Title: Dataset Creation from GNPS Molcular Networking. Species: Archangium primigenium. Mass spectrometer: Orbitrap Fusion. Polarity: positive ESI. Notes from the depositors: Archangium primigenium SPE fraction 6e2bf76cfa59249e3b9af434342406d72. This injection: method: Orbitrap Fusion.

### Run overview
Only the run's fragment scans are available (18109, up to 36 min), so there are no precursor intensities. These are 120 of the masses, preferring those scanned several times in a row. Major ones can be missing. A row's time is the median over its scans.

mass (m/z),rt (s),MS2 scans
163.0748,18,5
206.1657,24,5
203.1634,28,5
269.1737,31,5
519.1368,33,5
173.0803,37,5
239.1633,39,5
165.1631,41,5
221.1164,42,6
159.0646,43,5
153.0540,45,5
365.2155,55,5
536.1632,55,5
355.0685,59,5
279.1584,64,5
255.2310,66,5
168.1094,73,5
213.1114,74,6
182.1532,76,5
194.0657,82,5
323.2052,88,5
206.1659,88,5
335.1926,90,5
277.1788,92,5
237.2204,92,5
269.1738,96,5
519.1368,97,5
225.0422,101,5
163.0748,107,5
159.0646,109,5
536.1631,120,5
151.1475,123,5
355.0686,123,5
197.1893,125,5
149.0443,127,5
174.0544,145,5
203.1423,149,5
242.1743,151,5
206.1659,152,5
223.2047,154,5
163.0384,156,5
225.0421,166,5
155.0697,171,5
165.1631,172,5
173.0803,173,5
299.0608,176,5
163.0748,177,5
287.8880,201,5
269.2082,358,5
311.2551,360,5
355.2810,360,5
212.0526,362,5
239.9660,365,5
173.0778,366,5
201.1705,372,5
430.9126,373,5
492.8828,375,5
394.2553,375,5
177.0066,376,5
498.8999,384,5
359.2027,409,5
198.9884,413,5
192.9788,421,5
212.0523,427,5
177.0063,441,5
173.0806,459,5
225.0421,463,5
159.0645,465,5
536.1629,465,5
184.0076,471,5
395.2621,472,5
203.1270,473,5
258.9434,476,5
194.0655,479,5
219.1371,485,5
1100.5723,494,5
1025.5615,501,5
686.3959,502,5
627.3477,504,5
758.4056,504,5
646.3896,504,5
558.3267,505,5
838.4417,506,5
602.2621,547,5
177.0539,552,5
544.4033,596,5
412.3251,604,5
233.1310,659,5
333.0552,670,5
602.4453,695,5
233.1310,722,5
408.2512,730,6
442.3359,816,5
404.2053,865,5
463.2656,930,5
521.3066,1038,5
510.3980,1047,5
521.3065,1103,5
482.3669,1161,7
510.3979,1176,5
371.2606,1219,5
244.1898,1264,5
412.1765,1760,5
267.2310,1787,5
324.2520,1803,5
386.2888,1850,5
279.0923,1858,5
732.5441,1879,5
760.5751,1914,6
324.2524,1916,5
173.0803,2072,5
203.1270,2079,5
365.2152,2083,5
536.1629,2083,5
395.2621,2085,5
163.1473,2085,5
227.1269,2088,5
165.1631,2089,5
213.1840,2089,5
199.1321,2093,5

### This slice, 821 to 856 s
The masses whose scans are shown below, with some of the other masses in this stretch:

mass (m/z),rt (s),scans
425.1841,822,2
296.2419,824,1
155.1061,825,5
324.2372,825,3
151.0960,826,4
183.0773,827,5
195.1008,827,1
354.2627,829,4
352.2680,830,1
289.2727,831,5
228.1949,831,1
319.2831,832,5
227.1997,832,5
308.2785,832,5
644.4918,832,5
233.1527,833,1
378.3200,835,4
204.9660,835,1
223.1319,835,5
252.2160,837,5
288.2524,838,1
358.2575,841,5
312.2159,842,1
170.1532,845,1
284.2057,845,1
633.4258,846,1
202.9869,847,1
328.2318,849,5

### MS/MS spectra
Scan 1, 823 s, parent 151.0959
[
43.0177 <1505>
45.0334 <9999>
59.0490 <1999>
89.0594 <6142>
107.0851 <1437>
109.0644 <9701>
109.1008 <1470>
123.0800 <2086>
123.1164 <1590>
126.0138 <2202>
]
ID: The ion is C6H15O4+. May be an in-source fragment.

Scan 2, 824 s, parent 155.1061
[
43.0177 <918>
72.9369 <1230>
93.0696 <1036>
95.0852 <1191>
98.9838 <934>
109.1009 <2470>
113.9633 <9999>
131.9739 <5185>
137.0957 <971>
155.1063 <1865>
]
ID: Ion C9H15O2+, likely [M+H]+ of C9H14O2; structure open. Much of the strong signal is not assigned to this ion.

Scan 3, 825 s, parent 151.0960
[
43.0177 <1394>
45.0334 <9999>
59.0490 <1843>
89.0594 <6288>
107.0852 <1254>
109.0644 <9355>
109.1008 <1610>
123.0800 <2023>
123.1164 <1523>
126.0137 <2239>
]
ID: The ion is C6H15O4+. May be an in-source fragment.

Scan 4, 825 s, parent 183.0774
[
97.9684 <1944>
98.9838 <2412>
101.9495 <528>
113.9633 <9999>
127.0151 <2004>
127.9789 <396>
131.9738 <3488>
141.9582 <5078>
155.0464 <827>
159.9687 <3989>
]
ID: Ion formula probably C6H16O4P+. Much of the strong signal is not assigned to this ion.

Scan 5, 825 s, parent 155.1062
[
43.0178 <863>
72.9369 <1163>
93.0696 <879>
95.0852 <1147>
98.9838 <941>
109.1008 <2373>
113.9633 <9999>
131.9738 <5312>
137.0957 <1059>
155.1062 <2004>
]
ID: Ion C9H15O2+, likely [M+H]+ of C9H14O2; structure open. Much of the strong signal is not assigned to this ion.

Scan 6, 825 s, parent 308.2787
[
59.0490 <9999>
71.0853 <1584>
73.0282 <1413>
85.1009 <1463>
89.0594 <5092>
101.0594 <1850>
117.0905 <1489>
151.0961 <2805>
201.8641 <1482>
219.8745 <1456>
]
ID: Tentatively 2-[2-(2-decoxyethoxy)ethoxy]ethanol, CCCCCCCCCCOCCOCCOCCO or a related isomer (C16H34O4, [M+NH4]+). Likely class: Organooxygen compounds.
Peak assignments: 59.0490 = C3H7O+; 71.0853 = C5H11+; 73.0282 = C3H5O2+; 85.1009 = C6H13+; 101.0594 = C5H9O2+; 117.0905 = C6H13O2+; 151.0961 = C6H15O4+
Chance of each structure for C16H34O4 [M+NH4]+: 2-[2-(2-decoxyethoxy)ethoxy]ethanol, CCCCCCCCCCOCCOCCOCCO, p=13%; other, p=87%

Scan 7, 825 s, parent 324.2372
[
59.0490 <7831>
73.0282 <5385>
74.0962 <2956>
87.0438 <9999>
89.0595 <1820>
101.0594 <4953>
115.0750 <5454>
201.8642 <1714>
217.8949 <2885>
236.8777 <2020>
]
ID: The ion is C15H34NO6+.
Peak assignments: 59.0490 = C3H7O+; 73.0282 = C3H5O2+; 87.0438 = C4H7O2+; 89.0595 = C4H9O2+; 101.0594 = C5H9O2+; 115.0750 = C6H11O2+

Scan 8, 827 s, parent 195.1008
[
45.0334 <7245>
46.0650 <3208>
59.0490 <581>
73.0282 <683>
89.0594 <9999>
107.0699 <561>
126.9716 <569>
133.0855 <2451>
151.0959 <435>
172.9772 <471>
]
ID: Ion C11H15O3+, likely [M+H]+ of C11H14O3; structure open.
Peak assignments: 45.0334 = C2H5O+; 59.0490 = C3H7O+; 73.0282 = C3H5O2+; 107.0699 = C4H11O3+ (C7H4 lost)

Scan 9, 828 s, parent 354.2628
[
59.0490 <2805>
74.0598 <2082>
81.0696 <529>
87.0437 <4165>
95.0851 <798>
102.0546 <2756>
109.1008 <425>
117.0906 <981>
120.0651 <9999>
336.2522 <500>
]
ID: Level 3: related to FA 16:1 amide of homoserine, with -H2 (-2.0157 Da). Formula C20H35NO4, [M+H]+. The link is tentative.
Peak assignments: 74.0598 = C3H8NO+; 81.0696 = C6H9+; 95.0851 = C7H11+; 102.0546 = C4H8NO2+; 109.1008 = C8H13+; 120.0651 = C4H10NO3+; 336.2522 = C20H34NO3+ (H2O lost)

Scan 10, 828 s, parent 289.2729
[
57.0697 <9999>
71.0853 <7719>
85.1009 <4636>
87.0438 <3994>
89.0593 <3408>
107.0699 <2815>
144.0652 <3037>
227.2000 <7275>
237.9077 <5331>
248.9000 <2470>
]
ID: Ion C17H37O3+, likely [M+H]+ of C17H36O3; structure open.
Peak assignments: 57.0697 = C4H9+; 71.0853 = C5H11+; 85.1009 = C6H13+; 87.0438 = C4H7O2+; 107.0699 = C4H11O3+; 227.2000 = C14H27O2+

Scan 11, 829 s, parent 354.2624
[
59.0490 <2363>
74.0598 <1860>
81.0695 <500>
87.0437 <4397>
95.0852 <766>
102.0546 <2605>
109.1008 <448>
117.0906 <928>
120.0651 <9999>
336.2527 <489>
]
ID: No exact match. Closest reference: FA 14:1 amide of homoserine ([M+H]+ 328.2482), shifted by +26.0157 (+C2H2). Ion C20H36NO4+, neutral C20H35NO4. The scaffold is a hypothesis.
Peak assignments: 74.0598 = C3H8NO+; 81.0695 = C6H9+; 95.0852 = C7H11+; 102.0546 = C4H8NO2+; 109.1008 = C8H13+; 120.0651 = C4H10NO3+; 336.2527 = C20H34NO3+ (H2O lost)

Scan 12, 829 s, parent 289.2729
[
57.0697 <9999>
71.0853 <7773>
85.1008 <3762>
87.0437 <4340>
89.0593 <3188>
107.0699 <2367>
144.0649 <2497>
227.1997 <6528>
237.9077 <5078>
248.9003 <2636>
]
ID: Ion C17H37O3+, likely [M+H]+ of C17H36O3; structure open.
Peak assignments: 57.0697 = C4H9+; 71.0853 = C5H11+; 85.1008 = C6H13+; 87.0437 = C4H7O2+; 107.0699 = C4H11O3+; 227.1997 = C14H27O2+

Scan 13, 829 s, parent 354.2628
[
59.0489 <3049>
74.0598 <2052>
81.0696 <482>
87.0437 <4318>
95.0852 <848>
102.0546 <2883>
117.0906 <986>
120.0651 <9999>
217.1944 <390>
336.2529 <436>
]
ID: Ion C20H36NO4+, likely [M+H]+ of C20H35NO4; structure open.
Peak assignments: 59.0489 = C3H7O+; 74.0598 = C3H8NO+; 81.0696 = C6H9+; 87.0437 = C4H7O2+; 95.0852 = C7H11+; 102.0546 = C4H8NO2+; 117.0906 = C6H13O2+; 120.0651 = C4H10NO3+; 336.2529 = C20H34NO3+ (H2O lost)

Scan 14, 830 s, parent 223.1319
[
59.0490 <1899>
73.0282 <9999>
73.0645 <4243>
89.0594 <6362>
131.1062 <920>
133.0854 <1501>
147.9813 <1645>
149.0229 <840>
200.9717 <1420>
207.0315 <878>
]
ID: Ion C13H19O3+, likely [M+H]+ of C13H18O3; structure open.
Peak assignments: 59.0490 = C3H7O+; 73.0282 = C3H5O2+; 73.0645 = C4H9O+; 131.1062 = C7H15O2+ (C6H4O lost)

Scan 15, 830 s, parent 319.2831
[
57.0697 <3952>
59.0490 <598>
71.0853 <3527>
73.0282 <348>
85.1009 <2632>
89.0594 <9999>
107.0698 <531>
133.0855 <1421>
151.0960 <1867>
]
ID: Neutral formula C18H38O4 ([M+H]+); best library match Triethylene Glycol Monododecyl Ether, SMILES CCCCCCCCCCCCOCCOCCOCCO. Chain, branch and double-bond positions are not determined.
Peak assignments: 57.0697 = C4H9+; 71.0853 = C5H11+; 85.1009 = C6H13+; 107.0698 = C4H11O3+; 151.0960 = C6H15O4+

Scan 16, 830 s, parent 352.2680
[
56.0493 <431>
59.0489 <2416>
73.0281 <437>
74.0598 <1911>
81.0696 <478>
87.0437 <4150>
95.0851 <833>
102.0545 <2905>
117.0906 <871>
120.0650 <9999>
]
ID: Ion formula probably C17H38NO6+.
Peak assignments: 56.0493 = C3H6N+; 59.0489 = C3H7O+; 73.0281 = C3H5O2+; 74.0598 = C3H8NO+; 81.0696 = C6H9+; 87.0437 = C4H7O2+; 95.0851 = C7H11+; 102.0545 = C4H8NO2+; 117.0906 = C6H13O2+; 120.0650 = C4H10NO3+

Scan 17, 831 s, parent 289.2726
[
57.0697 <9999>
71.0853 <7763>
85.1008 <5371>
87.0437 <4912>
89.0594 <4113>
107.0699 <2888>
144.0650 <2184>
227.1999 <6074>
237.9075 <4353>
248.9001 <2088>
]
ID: Ion C17H37O3+, likely [M+H]+ of C17H36O3; structure open.
Peak assignments: 57.0697 = C4H9+; 71.0853 = C5H11+; 85.1008 = C6H13+; 87.0437 = C4H7O2+; 107.0699 = C4H11O3+; 227.1999 = C14H27O2+

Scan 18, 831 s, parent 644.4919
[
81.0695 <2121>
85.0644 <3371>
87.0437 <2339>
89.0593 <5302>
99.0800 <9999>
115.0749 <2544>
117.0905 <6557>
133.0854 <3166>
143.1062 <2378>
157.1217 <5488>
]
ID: Ion C32H70NO11+, likely [M+NH4]+ of C32H66O11; structure open.
Peak assignments: 81.0695 = C6H9+; 85.0644 = C5H9O+; 87.0437 = C4H7O2+; 89.0593 = C4H9O2+; 99.0800 = C6H11O+; 115.0749 = C6H11O2+; 117.0905 = C6H13O2+; 143.1062 = C8H15O2+; 157.1217 = C9H17O2+

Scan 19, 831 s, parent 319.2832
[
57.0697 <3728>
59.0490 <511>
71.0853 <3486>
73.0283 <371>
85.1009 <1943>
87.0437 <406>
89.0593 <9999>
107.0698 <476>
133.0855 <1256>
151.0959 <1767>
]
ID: [M+H]+ of Triethylene Glycol Monododecyl Ether (C18H38O4); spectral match. CCCCCCCCCCCCOCCOCCOCCO The spectrum does not place double bonds or branches.
Peak assignments: 57.0697 = C4H9+; 71.0853 = C5H11+; 85.1009 = C6H13+; 107.0698 = C4H11O3+; 151.0959 = C6H15O4+

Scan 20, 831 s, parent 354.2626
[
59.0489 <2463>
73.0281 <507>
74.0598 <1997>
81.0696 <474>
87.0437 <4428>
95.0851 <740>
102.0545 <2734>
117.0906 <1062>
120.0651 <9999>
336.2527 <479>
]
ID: Level 3: related to FA 14:1 amide of homoserine, with +C2H2 (+26.0157 Da). Ion C20H36NO4+, neutral C20H35NO4. The link is tentative.
Peak assignments: 74.0598 = C3H8NO+; 81.0696 = C6H9+; 95.0851 = C7H11+; 102.0545 = C4H8NO2+; 120.0651 = C4H10NO3+; 336.2527 = C20H34NO3+ (H2O lost)

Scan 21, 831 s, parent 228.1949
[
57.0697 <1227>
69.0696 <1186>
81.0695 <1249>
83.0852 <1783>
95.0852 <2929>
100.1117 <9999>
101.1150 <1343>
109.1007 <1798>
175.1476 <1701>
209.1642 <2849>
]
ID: The ion is C13H26NO2+.
Peak assignments: 57.0697 = C4H9+; 69.0696 = C5H9+; 81.0695 = C6H9+; 83.0852 = C6H11+; 95.0852 = C7H11+; 100.1117 = C6H14N+; 109.1007 = C8H13+; 175.1476 = C13H19+ (2 H2O + NH3 lost)

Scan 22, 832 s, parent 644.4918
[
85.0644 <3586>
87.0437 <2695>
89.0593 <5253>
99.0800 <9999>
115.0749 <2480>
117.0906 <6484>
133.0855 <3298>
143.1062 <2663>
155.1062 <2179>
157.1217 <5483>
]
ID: Ion C32H70NO11+, likely [M+NH4]+ of C32H66O11; structure open.
Peak assignments: 85.0644 = C5H9O+; 87.0437 = C4H7O2+; 89.0593 = C4H9O2+; 99.0800 = C6H11O+; 115.0749 = C6H11O2+; 117.0906 = C6H13O2+; 143.1062 = C8H15O2+; 155.1062 = C9H15O2+; 157.1217 = C9H17O2+

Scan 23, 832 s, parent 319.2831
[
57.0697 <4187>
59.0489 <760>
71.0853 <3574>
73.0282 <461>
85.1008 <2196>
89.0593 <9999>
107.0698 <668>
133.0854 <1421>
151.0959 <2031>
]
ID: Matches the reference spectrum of Triethylene Glycol Monododecyl Ether. Formula C18H38O4, ion [M+H]+, structure C(CCCCCCCCC)CCOCCOCCOCCO. Chain, branch and double-bond positions are not determined.
Peak assignments: 57.0697 = C4H9+; 71.0853 = C5H11+; 85.1008 = C6H13+; 107.0698 = C4H11O3+; 151.0959 = C6H15O4+

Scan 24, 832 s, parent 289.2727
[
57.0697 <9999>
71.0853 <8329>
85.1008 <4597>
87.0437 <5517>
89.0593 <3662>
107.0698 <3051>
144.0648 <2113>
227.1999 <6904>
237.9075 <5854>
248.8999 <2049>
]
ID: Ion C17H37O3+, likely [M+H]+ of C17H36O3; structure open.
Peak assignments: 57.0697 = C4H9+; 71.0853 = C5H11+; 85.1008 = C6H13+; 87.0437 = C4H7O2+; 107.0698 = C4H11O3+; 227.1999 = C14H27O2+

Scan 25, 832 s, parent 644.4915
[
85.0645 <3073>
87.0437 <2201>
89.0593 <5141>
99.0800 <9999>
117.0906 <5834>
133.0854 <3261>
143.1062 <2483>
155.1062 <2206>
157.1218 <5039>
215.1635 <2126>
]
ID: Ion C32H70NO11+, likely [M+NH4]+ of C32H66O11; structure open.
Peak assignments: 85.0645 = C5H9O+; 87.0437 = C4H7O2+; 89.0593 = C4H9O2+; 99.0800 = C6H11O+; 117.0906 = C6H13O2+; 143.1062 = C8H15O2+; 155.1062 = C9H15O2+; 157.1218 = C9H17O2+; 215.1635 = C12H23O3+

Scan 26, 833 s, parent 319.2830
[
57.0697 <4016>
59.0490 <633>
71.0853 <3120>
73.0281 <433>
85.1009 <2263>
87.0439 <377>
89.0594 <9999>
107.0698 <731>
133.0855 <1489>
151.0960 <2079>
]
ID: Neutral formula C18H38O4 ([M+H]+); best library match Triethylene Glycol Monododecyl Ether, SMILES CCCCCCCCCCCCOCCOCCOCCO. Chain isomers are possible.
Peak assignments: 57.0697 = C4H9+; 71.0853 = C5H11+; 85.1009 = C6H13+; 107.0698 = C4H11O3+; 151.0960 = C6H15O4+

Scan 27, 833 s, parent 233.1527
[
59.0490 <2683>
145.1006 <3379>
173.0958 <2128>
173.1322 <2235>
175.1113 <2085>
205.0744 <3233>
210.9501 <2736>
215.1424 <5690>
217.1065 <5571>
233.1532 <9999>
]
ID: The ion is C15H21O2+.
Peak assignments: 59.0490 = C3H7O+; 145.1006 = C11H13+ (C4H8O2 lost); 173.0958 = C12H13O+ (C3H8O lost); 173.1322 = C13H17+ (C2H4O2 lost); 175.1113 = C12H15O+ (C3H6O lost); 215.1424 = C15H19O+ (H2O lost); 233.1532 = C15H21O2+ precursor

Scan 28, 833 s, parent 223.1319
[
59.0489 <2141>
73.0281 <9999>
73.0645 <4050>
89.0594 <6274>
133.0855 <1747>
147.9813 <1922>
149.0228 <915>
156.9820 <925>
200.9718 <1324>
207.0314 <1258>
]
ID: Ion C13H19O3+, likely [M+H]+ of C13H18O3; structure open.
Peak assignments: 59.0489 = C3H7O+; 73.0281 = C3H5O2+; 73.0645 = C4H9O+

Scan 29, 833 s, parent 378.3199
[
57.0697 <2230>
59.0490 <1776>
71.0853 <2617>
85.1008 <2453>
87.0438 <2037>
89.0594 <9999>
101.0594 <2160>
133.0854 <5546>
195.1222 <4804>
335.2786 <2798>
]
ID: The ion is C20H44NO5+. Likely class: Organooxygen compounds.
Peak assignments: 57.0697 = C4H9+; 59.0490 = C3H7O+; 71.0853 = C5H11+; 85.1008 = C6H13+; 87.0438 = C4H7O2+; 101.0594 = C5H9O2+; 195.1222 = C8H19O5+; 335.2786 = C18H39O5+ (C2H5N lost)

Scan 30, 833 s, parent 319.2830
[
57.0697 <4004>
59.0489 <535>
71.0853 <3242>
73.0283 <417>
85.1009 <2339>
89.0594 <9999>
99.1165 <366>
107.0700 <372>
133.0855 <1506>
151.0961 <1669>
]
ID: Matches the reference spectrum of Triethylene Glycol Monododecyl Ether. Formula C18H38O4, ion [M+H]+, structure CCCCCCCCCCCCOCCOCCOCCO. Chain isomers are possible.
Peak assignments: 57.0697 = C4H9+; 71.0853 = C5H11+; 85.1009 = C6H13+; 99.1165 = C7H15+; 107.0700 = C4H11O3+; 151.0961 = C6H15O4+

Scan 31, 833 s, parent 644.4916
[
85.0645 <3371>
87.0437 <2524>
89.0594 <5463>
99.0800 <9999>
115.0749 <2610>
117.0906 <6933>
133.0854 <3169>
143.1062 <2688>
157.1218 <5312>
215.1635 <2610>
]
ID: Ion C32H70NO11+, likely [M+NH4]+ of C32H66O11; structure open.
Peak assignments: 85.0645 = C5H9O+; 87.0437 = C4H7O2+; 89.0594 = C4H9O2+; 99.0800 = C6H11O+; 115.0749 = C6H11O2+; 117.0906 = C6H13O2+; 143.1062 = C8H15O2+; 157.1218 = C9H17O2+; 215.1635 = C12H23O3+

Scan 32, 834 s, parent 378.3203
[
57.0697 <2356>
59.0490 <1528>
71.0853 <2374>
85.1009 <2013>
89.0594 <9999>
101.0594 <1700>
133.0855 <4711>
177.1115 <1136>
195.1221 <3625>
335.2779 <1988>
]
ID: The ion is C20H44NO5+. Likely class: Organooxygen compounds.
Peak assignments: 57.0697 = C4H9+; 59.0490 = C3H7O+; 71.0853 = C5H11+; 85.1009 = C6H13+; 101.0594 = C5H9O2+; 195.1221 = C8H19O5+; 335.2779 = C18H39O5+ (C2H5N lost)

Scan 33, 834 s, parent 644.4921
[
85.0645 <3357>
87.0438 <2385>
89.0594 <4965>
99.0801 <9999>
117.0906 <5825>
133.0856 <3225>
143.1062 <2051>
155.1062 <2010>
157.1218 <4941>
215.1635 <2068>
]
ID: Ion C32H70NO11+, likely [M+NH4]+ of C32H66O11; structure open.
Peak assignments: 85.0645 = C5H9O+; 87.0438 = C4H7O2+; 89.0594 = C4H9O2+; 99.0801 = C6H11O+; 117.0906 = C6H13O2+; 143.1062 = C8H15O2+; 155.1062 = C9H15O2+; 157.1218 = C9H17O2+; 215.1635 = C12H23O3+

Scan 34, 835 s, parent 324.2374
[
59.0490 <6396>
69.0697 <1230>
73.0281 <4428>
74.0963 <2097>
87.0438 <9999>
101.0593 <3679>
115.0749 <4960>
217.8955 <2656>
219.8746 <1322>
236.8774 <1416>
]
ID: The ion is C15H34NO6+.
Peak assignments: 59.0490 = C3H7O+; 69.0697 = C5H9+; 73.0281 = C3H5O2+; 87.0438 = C4H7O2+; 101.0593 = C5H9O2+; 115.0749 = C6H11O2+

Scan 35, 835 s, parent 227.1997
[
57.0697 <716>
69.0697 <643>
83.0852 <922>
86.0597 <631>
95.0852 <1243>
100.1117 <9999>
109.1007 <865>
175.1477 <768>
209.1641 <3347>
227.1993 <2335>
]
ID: Ion C14H27O2+, likely [M+H]+ of C14H26O2; structure open. Much of the strong signal is not assigned to this ion.

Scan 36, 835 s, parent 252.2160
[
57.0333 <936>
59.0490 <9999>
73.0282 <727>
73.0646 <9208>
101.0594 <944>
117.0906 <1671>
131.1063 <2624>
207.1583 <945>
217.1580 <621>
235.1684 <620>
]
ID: Ion C12H30NO4+, likely [M+NH4]+ of C12H26O4; structure open.
Peak assignments: 57.0333 = C3H5O+; 59.0490 = C3H7O+; 73.0282 = C3H5O2+; 73.0646 = C4H9O+; 101.0594 = C5H9O2+; 117.0906 = C6H13O2+; 131.1063 = C7H15O2+; 207.1583 = C10H23O4+ (C2H7N lost)

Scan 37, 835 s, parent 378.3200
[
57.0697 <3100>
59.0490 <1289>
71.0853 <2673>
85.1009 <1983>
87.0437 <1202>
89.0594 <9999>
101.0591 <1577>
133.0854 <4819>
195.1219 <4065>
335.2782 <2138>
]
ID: The ion is C20H44NO5+.
Peak assignments: 57.0697 = C4H9+; 59.0490 = C3H7O+; 71.0853 = C5H11+; 85.1009 = C6H13+; 87.0437 = C4H7O2+; 101.0591 = C5H9O2+; 195.1219 = C8H19O5+; 335.2782 = C18H39O5+ (C2H5N lost)

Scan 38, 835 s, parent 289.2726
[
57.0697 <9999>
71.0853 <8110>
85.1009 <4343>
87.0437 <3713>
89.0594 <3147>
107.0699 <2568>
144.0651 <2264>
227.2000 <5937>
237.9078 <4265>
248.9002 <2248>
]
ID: Ion C17H37O3+, likely [M+H]+ of C17H36O3; structure open.
Peak assignments: 57.0697 = C4H9+; 71.0853 = C5H11+; 85.1009 = C6H13+; 87.0437 = C4H7O2+; 107.0699 = C4H11O3+; 227.2000 = C14H27O2+

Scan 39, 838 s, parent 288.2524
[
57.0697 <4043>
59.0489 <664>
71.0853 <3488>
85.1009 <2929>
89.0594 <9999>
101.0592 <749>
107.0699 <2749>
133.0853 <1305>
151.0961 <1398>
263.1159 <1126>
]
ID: The ion is C16H34NO3+.
Peak assignments: 57.0697 = C4H9+; 59.0489 = C3H7O+; 71.0853 = C5H11+; 85.1009 = C6H13+; 101.0592 = C5H9O2+; 107.0699 = C4H11O3+

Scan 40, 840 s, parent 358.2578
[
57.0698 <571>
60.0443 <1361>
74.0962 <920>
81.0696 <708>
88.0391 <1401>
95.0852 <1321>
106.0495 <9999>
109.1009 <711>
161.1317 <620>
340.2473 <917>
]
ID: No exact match. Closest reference: 3-hydroxyhexadecanoyl serine, CCCCCCCCCCCCCC(O)CC(=O)NC(CO)C(=O)O ([M+H]+ 360.2744), shifted by -2.0157 (-H2). Likely C19H35NO5, observed as [M+H]+. Likely change: two fewer hydrogens (one more ring or double bond). The scaffold is a hypothesis.
Peak assignments: 57.0698 = C4H9+; 60.0443 = C2H6NO+; 81.0696 = C6H9+; 88.0391 = C3H6NO2+; 95.0852 = C7H11+; 106.0495 = C3H8NO3+; 109.1009 = C8H13+; 161.1317 = C12H17+; 340.2473 = C19H34NO4+ (H2O lost)

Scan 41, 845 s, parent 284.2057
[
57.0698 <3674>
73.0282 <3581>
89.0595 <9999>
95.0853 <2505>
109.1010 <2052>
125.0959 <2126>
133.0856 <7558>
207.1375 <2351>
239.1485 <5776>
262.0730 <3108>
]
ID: Ion formula probably C12H30NO6+. This spectrum alone may not be enough to confirm it.
Peak assignments: 57.0698 = C4H9+; 73.0282 = C3H5O2+; 89.0595 = C4H9O2+; 95.0853 = C7H11+; 109.1010 = C8H13+; 125.0959 = C8H13O+; 239.1485 = C10H23O6+ (C2H7N lost)
Chance of each structure for C12H26O6 [M+NH4]+: 3,6,9,12,15-Pentaoxaheptadecan-1-ol, CCOCCOCCOCCOCCOCCO, p=39%; other, p=61%

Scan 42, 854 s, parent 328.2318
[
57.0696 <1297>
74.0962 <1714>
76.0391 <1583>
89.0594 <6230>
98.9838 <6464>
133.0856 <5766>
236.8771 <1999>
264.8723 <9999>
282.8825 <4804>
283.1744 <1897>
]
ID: Ion formula probably C14H34NO7+. Much of the strong signal is not assigned to this ion.

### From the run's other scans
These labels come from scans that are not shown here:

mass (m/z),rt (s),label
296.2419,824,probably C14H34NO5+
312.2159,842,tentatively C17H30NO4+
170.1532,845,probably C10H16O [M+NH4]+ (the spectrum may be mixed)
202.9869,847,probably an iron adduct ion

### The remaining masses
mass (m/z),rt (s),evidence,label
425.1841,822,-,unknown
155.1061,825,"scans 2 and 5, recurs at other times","probably C9H14O2 [M+H]+ (the spectrum may be mixed) (perhaps background, or a peak's tail)"
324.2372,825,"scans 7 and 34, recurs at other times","C15H34NO6+ (perhaps background, or a peak's tail)"
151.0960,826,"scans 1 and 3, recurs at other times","probably C6H15O4+ (perhaps background, or a peak's tail)"
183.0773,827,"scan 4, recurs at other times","tentatively C6H16O4P+ (the spectrum may be mixed) (perhaps background, or a peak's tail)"
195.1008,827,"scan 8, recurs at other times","probably C11H14O3 [M+H]+ (perhaps background, or a peak's tail)"
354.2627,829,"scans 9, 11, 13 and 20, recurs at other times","probably C20H35NO4 [M+H]+ (perhaps background, or a peak's tail)"
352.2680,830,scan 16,tentatively C17H38NO6+
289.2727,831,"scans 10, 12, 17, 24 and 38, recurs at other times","probably C17H36O3 [M+H]+ (perhaps background, or a peak's tail)"
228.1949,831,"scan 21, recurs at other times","C13H26NO2+ (perhaps background, or a peak's tail)"
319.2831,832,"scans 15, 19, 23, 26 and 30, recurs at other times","putatively Triethylene Glycol Monododecyl Ether or an isomer, C18H38O4 [M+H]+, usually a lab contaminant (perhaps background, or a peak's tail)"
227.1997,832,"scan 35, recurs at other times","probably C14H26O2 [M+H]+ (the spectrum may be mixed) (perhaps background, or a peak's tail)"
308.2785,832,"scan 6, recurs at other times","tentatively 2-[2-(2-decoxyethoxy)ethoxy]ethanol or an isomer, C16H34O4 [M+NH4]+, usually a lab contaminant (perhaps background, or a peak's tail)"
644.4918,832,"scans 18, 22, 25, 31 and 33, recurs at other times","probably C32H66O11 [M+NH4]+ (perhaps background, or a peak's tail)"
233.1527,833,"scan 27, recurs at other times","C15H21O2+ (perhaps background, or a peak's tail)"
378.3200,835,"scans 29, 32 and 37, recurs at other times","C20H44NO5+ (perhaps background, or a peak's tail)"
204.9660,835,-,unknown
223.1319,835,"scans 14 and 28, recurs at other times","probably C13H18O3 [M+H]+ (perhaps background, or a peak's tail)"
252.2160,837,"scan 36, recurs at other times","probably C12H26O4 [M+NH4]+ (perhaps background, or a peak's tail)"
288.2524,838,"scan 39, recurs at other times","C16H34NO3+ (perhaps background, or a peak's tail)"
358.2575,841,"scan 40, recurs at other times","probably C19H35NO5 [M+H]+ (perhaps background, or a peak's tail)"
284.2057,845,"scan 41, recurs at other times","tentatively C12H30NO6+ (perhaps background, or a peak's tail)"
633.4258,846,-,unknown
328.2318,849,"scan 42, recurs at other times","tentatively C14H34NO7+ (the spectrum may be mixed) (perhaps background, or a peak's tail)"